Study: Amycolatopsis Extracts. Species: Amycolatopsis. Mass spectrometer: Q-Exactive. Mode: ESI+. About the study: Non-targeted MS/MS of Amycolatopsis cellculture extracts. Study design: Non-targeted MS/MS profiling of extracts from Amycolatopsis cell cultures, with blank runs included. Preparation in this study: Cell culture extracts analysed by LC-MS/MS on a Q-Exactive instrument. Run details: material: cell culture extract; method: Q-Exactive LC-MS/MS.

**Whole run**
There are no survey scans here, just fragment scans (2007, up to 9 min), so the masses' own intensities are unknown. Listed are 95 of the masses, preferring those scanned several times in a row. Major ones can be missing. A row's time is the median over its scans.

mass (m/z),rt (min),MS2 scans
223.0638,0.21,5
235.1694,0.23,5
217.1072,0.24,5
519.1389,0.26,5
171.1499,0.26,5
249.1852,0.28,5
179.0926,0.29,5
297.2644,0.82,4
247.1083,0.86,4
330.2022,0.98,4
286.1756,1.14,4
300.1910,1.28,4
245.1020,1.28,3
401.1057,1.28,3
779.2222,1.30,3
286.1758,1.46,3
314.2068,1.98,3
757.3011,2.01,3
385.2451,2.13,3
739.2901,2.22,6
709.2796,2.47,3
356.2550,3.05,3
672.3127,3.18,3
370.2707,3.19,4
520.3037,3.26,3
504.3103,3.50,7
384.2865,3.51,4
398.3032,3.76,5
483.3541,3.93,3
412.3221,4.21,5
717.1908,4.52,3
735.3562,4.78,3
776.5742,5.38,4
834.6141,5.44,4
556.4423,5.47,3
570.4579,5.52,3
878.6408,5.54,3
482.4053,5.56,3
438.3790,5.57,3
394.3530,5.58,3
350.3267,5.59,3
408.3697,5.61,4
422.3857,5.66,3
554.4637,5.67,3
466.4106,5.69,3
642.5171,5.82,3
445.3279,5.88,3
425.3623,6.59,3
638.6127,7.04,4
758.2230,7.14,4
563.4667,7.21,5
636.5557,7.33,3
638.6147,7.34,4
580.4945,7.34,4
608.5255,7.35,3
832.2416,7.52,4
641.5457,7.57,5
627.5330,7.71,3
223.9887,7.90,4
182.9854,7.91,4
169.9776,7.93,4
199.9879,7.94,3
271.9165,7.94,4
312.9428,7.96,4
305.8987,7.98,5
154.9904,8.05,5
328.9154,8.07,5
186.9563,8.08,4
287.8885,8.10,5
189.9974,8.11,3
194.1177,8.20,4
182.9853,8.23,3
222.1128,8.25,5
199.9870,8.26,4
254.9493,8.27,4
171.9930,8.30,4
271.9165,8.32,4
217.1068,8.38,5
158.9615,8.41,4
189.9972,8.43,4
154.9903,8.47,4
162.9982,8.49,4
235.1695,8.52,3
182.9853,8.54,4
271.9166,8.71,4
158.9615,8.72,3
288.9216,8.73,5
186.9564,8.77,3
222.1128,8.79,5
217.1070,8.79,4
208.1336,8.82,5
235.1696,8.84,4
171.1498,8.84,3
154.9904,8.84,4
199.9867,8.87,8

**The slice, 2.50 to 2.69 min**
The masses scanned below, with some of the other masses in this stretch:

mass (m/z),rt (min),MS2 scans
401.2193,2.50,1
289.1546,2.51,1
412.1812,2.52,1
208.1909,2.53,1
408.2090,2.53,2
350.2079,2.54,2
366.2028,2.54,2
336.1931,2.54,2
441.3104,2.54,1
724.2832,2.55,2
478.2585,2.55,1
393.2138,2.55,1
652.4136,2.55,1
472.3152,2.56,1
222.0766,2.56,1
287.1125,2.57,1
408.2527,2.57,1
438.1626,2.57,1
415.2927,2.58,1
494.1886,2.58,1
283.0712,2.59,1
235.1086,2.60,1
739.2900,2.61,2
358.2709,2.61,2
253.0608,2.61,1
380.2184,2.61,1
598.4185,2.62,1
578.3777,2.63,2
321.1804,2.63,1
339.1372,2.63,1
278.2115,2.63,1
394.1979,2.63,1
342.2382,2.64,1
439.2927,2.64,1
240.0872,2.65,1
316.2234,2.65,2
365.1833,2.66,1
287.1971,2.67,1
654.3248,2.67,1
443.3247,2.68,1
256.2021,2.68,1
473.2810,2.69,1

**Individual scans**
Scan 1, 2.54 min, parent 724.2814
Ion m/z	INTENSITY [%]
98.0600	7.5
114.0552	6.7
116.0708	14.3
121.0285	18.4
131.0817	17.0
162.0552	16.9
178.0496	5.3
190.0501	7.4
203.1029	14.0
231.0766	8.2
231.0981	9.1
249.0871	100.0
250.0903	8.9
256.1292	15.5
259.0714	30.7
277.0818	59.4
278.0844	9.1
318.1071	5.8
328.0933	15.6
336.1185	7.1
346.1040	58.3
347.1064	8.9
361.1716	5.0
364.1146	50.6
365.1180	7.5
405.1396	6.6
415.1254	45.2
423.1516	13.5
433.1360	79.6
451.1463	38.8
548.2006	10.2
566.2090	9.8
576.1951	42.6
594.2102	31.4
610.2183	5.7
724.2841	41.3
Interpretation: By mass alone: 131.0817 C5H11N2O2+, 116.0708 C5H10NO2+, 114.0552 C5H8NO2+. No confident formula. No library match.

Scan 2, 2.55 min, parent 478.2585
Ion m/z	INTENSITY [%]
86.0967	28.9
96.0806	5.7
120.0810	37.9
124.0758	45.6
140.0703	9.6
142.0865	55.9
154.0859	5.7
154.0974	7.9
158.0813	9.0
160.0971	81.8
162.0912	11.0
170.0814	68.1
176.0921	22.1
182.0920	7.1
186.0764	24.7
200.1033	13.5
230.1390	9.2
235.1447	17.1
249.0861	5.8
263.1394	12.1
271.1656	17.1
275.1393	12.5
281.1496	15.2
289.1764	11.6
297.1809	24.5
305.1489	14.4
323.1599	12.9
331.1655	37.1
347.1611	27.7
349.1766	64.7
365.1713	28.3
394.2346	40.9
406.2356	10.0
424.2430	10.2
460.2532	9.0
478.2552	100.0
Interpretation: By mass alone: 154.0974 C7H12N3O+, 142.0865 C7H12NO2+, 120.0810 C8H10N+, 96.0806 C6H10N+, 86.0967 C5H12N+. No confident formula. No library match.

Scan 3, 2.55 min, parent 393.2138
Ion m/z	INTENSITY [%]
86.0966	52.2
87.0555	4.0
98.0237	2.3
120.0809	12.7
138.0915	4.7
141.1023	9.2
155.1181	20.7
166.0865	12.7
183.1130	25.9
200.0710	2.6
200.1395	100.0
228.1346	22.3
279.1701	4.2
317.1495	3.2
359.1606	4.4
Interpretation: Ion C19H29N4O5+, likely [M+H]+ of C19H28N4O5; structure open.
Peak formulas, by exact mass: 279.1701: C15H23N2O3+ | 228.1346: C10H18N3O3+ | 200.1395: C9H18N3O2+ | 183.1130: C9H15N2O2+ | 166.0865: C9H12NO2+ | 155.1181: C8H15N2O+ | 141.1023: C7H13N2O+ | 138.0915: C8H12NO+ | 120.0809: C8H10N+ | 87.0555: C3H7N2O+ | 86.0966: C5H12N+
Structure candidates for C19H28N4O5 [M+H]+, most likely first: Asn-Ile-Phe, CCC(C)C(NC(=O)C(N)CC(N)=O)C(=O)NC(Cc1ccccc1)C(=O)O: 0.06 | Asn-Leu-Phe, CC(C)CC(NC(=O)C(N)CC(N)=O)C(=O)NC(Cc1ccccc1)C(=O)O: 0.05 | other: 0.89

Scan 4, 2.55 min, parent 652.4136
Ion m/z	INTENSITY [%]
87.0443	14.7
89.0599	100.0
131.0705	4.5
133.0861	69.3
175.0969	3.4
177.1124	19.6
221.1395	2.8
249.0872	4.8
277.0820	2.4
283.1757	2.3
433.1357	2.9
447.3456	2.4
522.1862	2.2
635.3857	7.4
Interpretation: C28H58O15, [M+NH4]+: HO-PEG14-OH or an isomer (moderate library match). OCCOCCOCCOCCOCCOCCOCCOCCOCCOCCOCCOCCOCCOCCO.
Peak formulas, by exact mass: 635.3857: C28H59O15+ (NH3 lost) | 221.1395: C10H21O5+ | 177.1124: C8H17O4+ | 175.0969: C8H15O4+ | 133.0861: C6H13O3+ | 131.0705: C6H11O3+ | 89.0599: C4H9O2+ | 87.0443: C4H7O2+

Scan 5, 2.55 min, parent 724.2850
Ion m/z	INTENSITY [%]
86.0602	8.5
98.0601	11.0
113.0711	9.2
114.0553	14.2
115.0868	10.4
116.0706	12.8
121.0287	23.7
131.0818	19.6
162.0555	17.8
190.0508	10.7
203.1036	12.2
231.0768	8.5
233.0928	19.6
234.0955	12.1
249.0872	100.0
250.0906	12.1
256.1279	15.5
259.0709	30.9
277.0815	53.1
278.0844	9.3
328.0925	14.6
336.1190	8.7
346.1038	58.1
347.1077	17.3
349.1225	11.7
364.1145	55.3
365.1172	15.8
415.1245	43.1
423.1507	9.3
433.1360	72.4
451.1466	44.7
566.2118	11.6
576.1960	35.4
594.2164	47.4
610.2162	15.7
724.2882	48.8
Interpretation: By mass alone: 116.0706 C5H10NO2+, 115.0868 C5H11N2O+, 114.0553 C5H8NO2+, 113.0711 C5H9N2O+, 86.0602 C4H8NO+. No confident formula. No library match.

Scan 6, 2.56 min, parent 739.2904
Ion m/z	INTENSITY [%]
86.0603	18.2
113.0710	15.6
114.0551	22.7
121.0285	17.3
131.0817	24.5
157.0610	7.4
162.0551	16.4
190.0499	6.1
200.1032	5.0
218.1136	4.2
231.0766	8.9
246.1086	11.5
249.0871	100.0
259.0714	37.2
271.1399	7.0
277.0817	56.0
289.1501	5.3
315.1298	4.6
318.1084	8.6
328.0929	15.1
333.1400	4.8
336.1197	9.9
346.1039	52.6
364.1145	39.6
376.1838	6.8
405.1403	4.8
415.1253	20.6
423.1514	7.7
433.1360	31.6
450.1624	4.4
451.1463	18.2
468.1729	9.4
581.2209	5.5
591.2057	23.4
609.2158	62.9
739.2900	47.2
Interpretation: Tentatively Amychelin, O=CN(O)CCCC(NC(=O)C(CO)NC(=O)C(CO)NC(=O)C(CO)NC(=O)C1COC(c2ccccc2O)=N1)C(=O)NC1CCCN(O)C1=O or a related isomer (C30H42N8O14, [M+H]+).
Peak formulas, by exact mass: 739.2900: precursor | 289.1501: C11H21N4O5+ | 277.0817: C13H13N2O5+ | 231.0766: C12H11N2O3+ | 218.1136: C8H16N3O4+ | 200.1032: C8H14N3O3+ | 190.0499: C10H8NO3+ | 162.0551: C9H8NO2+ | 157.0610: C6H9N2O3+ | 131.0817: C5H11N2O2+ | 121.0285: C7H5O2+ | 114.0551: C5H8NO2+ | 113.0710: C5H9N2O+ | 86.0603: C4H8NO+
Structure candidates for C30H42N8O14 [M+H]+, most likely first: Amychelin, O=CN(O)CCCC(NC(=O)C(CO)NC(=O)C(CO)NC(=O)C(CO)NC(=O)C1COC(c2ccccc2O)=N1)C(=O)NC1CCCN(O)C1=O: 0.42 | other: 0.58

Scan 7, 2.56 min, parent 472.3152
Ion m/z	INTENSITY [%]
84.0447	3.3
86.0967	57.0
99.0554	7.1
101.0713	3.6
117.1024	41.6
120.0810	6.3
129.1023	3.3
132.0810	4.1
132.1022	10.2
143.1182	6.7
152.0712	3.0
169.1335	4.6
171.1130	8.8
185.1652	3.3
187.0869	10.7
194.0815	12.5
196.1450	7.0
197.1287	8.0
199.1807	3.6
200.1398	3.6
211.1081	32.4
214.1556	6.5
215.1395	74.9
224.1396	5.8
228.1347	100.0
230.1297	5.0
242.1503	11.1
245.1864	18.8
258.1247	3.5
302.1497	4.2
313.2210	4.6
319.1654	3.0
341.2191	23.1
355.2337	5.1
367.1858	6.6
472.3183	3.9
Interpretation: By mass alone: 143.1182 C7H15N2O+, 132.1022 C6H14NO2+, 120.0810 C8H10N+, 117.1024 C5H13N2O+, 99.0554 C4H7N2O+, 86.0967 C5H12N+. No confident formula. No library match.

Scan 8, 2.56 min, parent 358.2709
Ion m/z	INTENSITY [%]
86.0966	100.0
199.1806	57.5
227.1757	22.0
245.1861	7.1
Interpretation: Ion C18H36N3O4+, likely [M+H]+ of C18H35N3O4; structure open.
Peak formulas, by exact mass: 245.1861: C12H25N2O3+ | 227.1757: C12H23N2O2+ | 199.1806: C11H23N2O+ | 86.0966: C5H12N+
Structure candidates for C18H35N3O4 [M+H]+, most likely first: Leu-leu-leu, CC(C)CC(N)C(=O)NC(CC(C)C)C(=O)NC(CC(C)C)C(=O)O: 0.15 | Ile-Ile-Ile, CCC(C)C(N)C(=O)NC(C(=O)NC(C(=O)O)C(C)CC)C(C)CC: 0.04 | other: 0.81

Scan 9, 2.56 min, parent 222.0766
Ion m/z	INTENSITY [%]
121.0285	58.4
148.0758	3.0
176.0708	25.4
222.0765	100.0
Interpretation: Ion C11H12NO4+, likely [M+H]+ of C11H11NO4; structure open.
Peak formulas, by exact mass: 222.0765: precursor | 176.0708: C10H10NO2+ (CH2O2 lost) | 148.0758: C9H10NO+ (C2H2O3 lost) | 121.0285: C7H5O2+
Structure candidates for C11H11NO4 [M+H]+, most likely first: Vulnibactin 2, CC1OC(c2ccccc2O)=NC1C(=O)O: 0.39 | CC1(C(=O)O)COC(c2ccccc2O)=N1: 0.23 | other: 0.38

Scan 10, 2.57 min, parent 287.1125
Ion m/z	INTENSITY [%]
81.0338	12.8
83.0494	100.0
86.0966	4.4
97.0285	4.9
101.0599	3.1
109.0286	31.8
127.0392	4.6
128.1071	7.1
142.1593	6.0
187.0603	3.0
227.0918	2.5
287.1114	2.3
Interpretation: Best ion formula, uncertain: C13H19O7+.
Peak formulas, by exact mass: 287.1114: precursor | 127.0392: C6H7O3+ | 109.0286: C6H5O2+ | 97.0285: C5H5O2+ | 83.0494: C5H7O+ | 81.0338: C5H5O+

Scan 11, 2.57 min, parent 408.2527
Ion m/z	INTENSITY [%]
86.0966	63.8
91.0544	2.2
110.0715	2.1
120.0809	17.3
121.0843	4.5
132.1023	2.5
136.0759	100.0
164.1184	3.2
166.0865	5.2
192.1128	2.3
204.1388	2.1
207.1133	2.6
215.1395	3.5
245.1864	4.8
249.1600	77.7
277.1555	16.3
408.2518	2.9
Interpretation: Tentatively Tyr-Leu-Ile, CCC(C)C(NC(=O)C(CC(C)C)NC(=O)C(N)Cc1ccc(O)cc1)C(=O)O or a related isomer (C21H33N3O5, [M+H]+).
Peak formulas, by exact mass: 408.2518: precursor | 277.1555: C15H21N2O3+ | 249.1600: C14H21N2O2+ | 245.1864: C12H25N2O3+ | 166.0865: C9H12NO2+ | 136.0759: C8H10NO+ | 120.0809: C8H10N+ | 86.0966: C5H12N+
Structure candidates for C21H33N3O5 [M+H]+, most likely first: Tyr-Leu-Leu, CC(C)CC(NC(=O)C(CC(C)C)NC(=O)C(N)Cc1ccc(O)cc1)C(=O)O: 0.04 | Tyr-Leu-Ile, CCC(C)C(NC(=O)C(CC(C)C)NC(=O)C(N)Cc1ccc(O)cc1)C(=O)O: 0.04 | Neurotensin 11-13, CCC(C)C(NC(=O)C(N)Cc1ccc(O)cc1)C(=O)NC(CC(C)C)C(=O)O: 0.03 | Leu-Tyr-Ile, CCC(C)C(NC(=O)C(Cc1ccc(O)cc1)NC(=O)C(N)CC(C)C)C(=O)O: 0.03 | other: 0.86

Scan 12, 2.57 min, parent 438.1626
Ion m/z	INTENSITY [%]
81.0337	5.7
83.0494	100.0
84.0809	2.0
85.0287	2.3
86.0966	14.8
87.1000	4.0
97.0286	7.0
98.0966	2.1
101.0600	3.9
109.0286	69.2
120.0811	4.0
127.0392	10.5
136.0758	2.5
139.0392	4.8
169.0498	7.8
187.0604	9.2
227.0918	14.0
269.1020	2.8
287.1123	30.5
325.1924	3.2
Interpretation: Best ion formula, uncertain: C17H28NO12+.
Peak formulas, by exact mass: 287.1123: C13H19O7+ | 227.0918: C11H15O5+ | 187.0604: C8H11O5+ | 169.0498: C8H9O4+ | 139.0392: C7H7O3+ | 127.0392: C6H7O3+ | 109.0286: C6H5O2+ | 97.0286: C5H5O2+ | 83.0494: C5H7O+ | 81.0337: C5H5O+

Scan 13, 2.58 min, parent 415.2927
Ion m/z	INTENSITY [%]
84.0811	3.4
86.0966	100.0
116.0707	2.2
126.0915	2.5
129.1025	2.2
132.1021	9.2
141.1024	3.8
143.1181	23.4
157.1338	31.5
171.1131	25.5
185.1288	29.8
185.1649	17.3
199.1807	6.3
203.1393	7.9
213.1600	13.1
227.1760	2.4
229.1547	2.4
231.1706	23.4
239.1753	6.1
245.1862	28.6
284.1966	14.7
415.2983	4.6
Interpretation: Ion C20H39N4O5+, likely [M+H]+ of C20H38N4O5; structure open.
Peak formulas, by exact mass: 284.1966: C14H26N3O3+ | 245.1862: C12H25N2O3+ | 239.1753: C13H23N2O2+ | 231.1706: C11H23N2O3+ | 213.1600: C11H21N2O2+ | 203.1393: C9H19N2O3+ | 199.1807: C11H23N2O+ | 185.1649: C10H21N2O+ | 185.1288: C9H17N2O2+ | 171.1131: C8H15N2O2+ | 157.1338: C8H17N2O+ | 143.1181: C7H15N2O+ | 132.1021: C6H14NO2+ | 86.0966: C5H12N+

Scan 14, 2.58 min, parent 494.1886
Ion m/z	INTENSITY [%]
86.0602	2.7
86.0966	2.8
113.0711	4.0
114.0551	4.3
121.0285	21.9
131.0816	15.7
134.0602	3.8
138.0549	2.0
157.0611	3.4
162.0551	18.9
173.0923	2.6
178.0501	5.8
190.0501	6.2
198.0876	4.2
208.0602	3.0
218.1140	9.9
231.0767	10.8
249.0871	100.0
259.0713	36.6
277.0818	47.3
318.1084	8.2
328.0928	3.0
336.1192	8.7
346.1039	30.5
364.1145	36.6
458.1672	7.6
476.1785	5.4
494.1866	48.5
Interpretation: By mass alone: 131.0816 C5H11N2O2+. Tentative formulas, best first: C21H28N5O9+, score 0.19. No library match.

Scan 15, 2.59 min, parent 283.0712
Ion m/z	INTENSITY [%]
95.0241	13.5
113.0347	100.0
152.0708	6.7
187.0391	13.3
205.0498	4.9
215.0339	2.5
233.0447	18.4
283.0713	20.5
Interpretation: By mass alone: 113.0347 C4H5N2O2+, 95.0241 C4H3N2O+. No confident formula. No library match.

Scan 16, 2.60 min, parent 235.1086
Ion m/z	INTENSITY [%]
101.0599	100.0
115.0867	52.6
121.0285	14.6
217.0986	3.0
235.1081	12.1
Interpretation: Composition C12H15N2O3+; not identified further.
Peak formulas, by exact mass: 235.1081: precursor | 121.0285: C7H5O2+ | 115.0867: C5H11N2O+ | 101.0599: C5H9O2+

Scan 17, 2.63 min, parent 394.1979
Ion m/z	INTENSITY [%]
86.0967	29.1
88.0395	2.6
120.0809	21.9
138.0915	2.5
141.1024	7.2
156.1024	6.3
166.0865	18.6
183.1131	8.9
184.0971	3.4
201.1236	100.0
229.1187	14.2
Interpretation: Tentatively Asp-Ile-Phe, CCC(C)C(NC(=O)C(N)CC(=O)O)C(=O)NC(Cc1ccccc1)C(=O)O or a related isomer (C19H27N3O6, [M+H]+).
Peak formulas, by exact mass: 229.1187: C10H17N2O4+ | 201.1236: C9H17N2O3+ | 183.1131: C9H15N2O2+ | 166.0865: C9H12NO2+ | 156.1024: C8H14NO2+ | 141.1024: C7H13N2O+ | 120.0809: C8H10N+ | 86.0967: C5H12N+

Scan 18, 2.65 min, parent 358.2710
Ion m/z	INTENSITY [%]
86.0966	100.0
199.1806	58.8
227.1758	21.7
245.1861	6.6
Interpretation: Ion C18H36N3O4+, likely [M+H]+ of C18H35N3O4; structure open.
Peak formulas, by exact mass: 245.1861: C12H25N2O3+ | 227.1758: C12H23N2O2+ | 199.1806: C11H23N2O+ | 86.0966: C5H12N+
Structure candidates for C18H35N3O4 [M+H]+, most likely first: Leu-leu-leu, CC(C)CC(N)C(=O)NC(CC(C)C)C(=O)NC(CC(C)C)C(=O)O: 0.15 | Ile-Ile-Ile, CCC(C)C(N)C(=O)NC(C(=O)NC(C(=O)O)C(C)CC)C(C)CC: 0.04 | other: 0.81

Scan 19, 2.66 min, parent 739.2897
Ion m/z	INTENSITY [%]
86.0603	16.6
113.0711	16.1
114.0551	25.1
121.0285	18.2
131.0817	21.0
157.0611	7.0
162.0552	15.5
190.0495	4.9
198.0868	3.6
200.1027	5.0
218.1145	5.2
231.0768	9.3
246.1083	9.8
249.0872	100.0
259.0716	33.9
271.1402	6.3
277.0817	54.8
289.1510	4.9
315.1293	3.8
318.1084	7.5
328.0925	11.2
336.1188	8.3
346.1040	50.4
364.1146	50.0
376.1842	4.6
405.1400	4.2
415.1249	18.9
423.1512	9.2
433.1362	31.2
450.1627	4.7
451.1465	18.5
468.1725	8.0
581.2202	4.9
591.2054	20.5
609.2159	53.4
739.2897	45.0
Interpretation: Tentatively Amychelin, O=CN(O)CCCC(NC(=O)C(CO)NC(=O)C(CO)NC(=O)C(CO)NC(=O)C1COC(c2ccccc2O)=N1)C(=O)NC1CCCN(O)C1=O or a related isomer (C30H42N8O14, [M+H]+). Class: Carboxylic acids and derivatives.
Peak formulas, by exact mass: 739.2897: precursor | 376.1842: C14H26N5O7+ | 277.0817: C13H13N2O5+ | 246.1083: C9H16N3O5+ | 231.0768: C12H11N2O3+ | 200.1027: C8H14N3O3+ | 190.0495: C10H8NO3+ | 162.0552: C9H8NO2+ | 157.0611: C6H9N2O3+ | 131.0817: C5H11N2O2+ | 121.0285: C7H5O2+ | 114.0551: C5H8NO2+ | 113.0711: C5H9N2O+ | 86.0603: C4H8NO+
Structure candidates for C30H42N8O14 [M+H]+, most likely first: Amychelin, O=CN(O)CCCC(NC(=O)C(CO)NC(=O)C(CO)NC(=O)C(CO)NC(=O)C1COC(c2ccccc2O)=N1)C(=O)NC1CCCN(O)C1=O: 0.42 | other: 0.58

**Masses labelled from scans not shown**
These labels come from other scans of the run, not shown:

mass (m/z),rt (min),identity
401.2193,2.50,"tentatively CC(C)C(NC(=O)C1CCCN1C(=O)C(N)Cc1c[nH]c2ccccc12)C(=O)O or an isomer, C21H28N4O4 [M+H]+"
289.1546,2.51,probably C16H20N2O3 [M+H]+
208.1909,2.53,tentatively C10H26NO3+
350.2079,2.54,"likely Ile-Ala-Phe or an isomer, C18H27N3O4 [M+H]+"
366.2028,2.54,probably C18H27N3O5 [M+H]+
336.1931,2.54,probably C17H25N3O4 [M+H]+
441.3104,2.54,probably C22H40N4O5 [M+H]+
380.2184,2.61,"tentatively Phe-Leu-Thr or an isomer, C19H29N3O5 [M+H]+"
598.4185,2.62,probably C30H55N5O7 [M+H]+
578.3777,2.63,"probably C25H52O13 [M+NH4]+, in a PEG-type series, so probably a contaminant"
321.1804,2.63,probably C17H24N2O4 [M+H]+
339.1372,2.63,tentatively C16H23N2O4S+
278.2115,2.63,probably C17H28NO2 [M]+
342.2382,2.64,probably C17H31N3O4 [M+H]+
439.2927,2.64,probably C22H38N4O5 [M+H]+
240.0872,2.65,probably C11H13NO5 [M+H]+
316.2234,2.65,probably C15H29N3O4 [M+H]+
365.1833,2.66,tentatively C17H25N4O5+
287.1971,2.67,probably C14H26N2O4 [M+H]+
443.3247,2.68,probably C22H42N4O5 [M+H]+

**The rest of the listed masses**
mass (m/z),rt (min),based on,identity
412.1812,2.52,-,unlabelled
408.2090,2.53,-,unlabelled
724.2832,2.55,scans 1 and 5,unlabelled
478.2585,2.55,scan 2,unlabelled
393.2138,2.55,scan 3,probably C19H28N4O5 [M+H]+
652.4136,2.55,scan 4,"tentatively HO-PEG14-OH or an isomer, C28H58O15 [M+NH4]+, usually a lab contaminant"
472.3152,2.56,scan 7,unlabelled
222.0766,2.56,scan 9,probably C11H11NO4 [M+H]+
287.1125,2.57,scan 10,tentatively C13H19O7+
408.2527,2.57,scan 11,"tentatively Tyr-Leu-Ile or an isomer, C21H33N3O5 [M+H]+"
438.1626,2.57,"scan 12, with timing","tentatively C17H28NO12+, though it may just be [M+2Na-H]+ of the molecule that gives 394.1979 (tentatively Asp-Ile-Phe or an isomer)"
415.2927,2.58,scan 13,probably C20H38N4O5 [M+H]+
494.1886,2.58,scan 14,unlabelled
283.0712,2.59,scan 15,unlabelled
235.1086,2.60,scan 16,C12H15N2O3+
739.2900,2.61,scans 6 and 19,"tentatively Amychelin or an isomer, C30H42N8O14 [M+H]+"
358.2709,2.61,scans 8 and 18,probably C18H35N3O4 [M+H]+
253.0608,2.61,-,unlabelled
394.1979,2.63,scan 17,"tentatively Asp-Ile-Phe or an isomer, C19H27N3O6 [M+H]+"
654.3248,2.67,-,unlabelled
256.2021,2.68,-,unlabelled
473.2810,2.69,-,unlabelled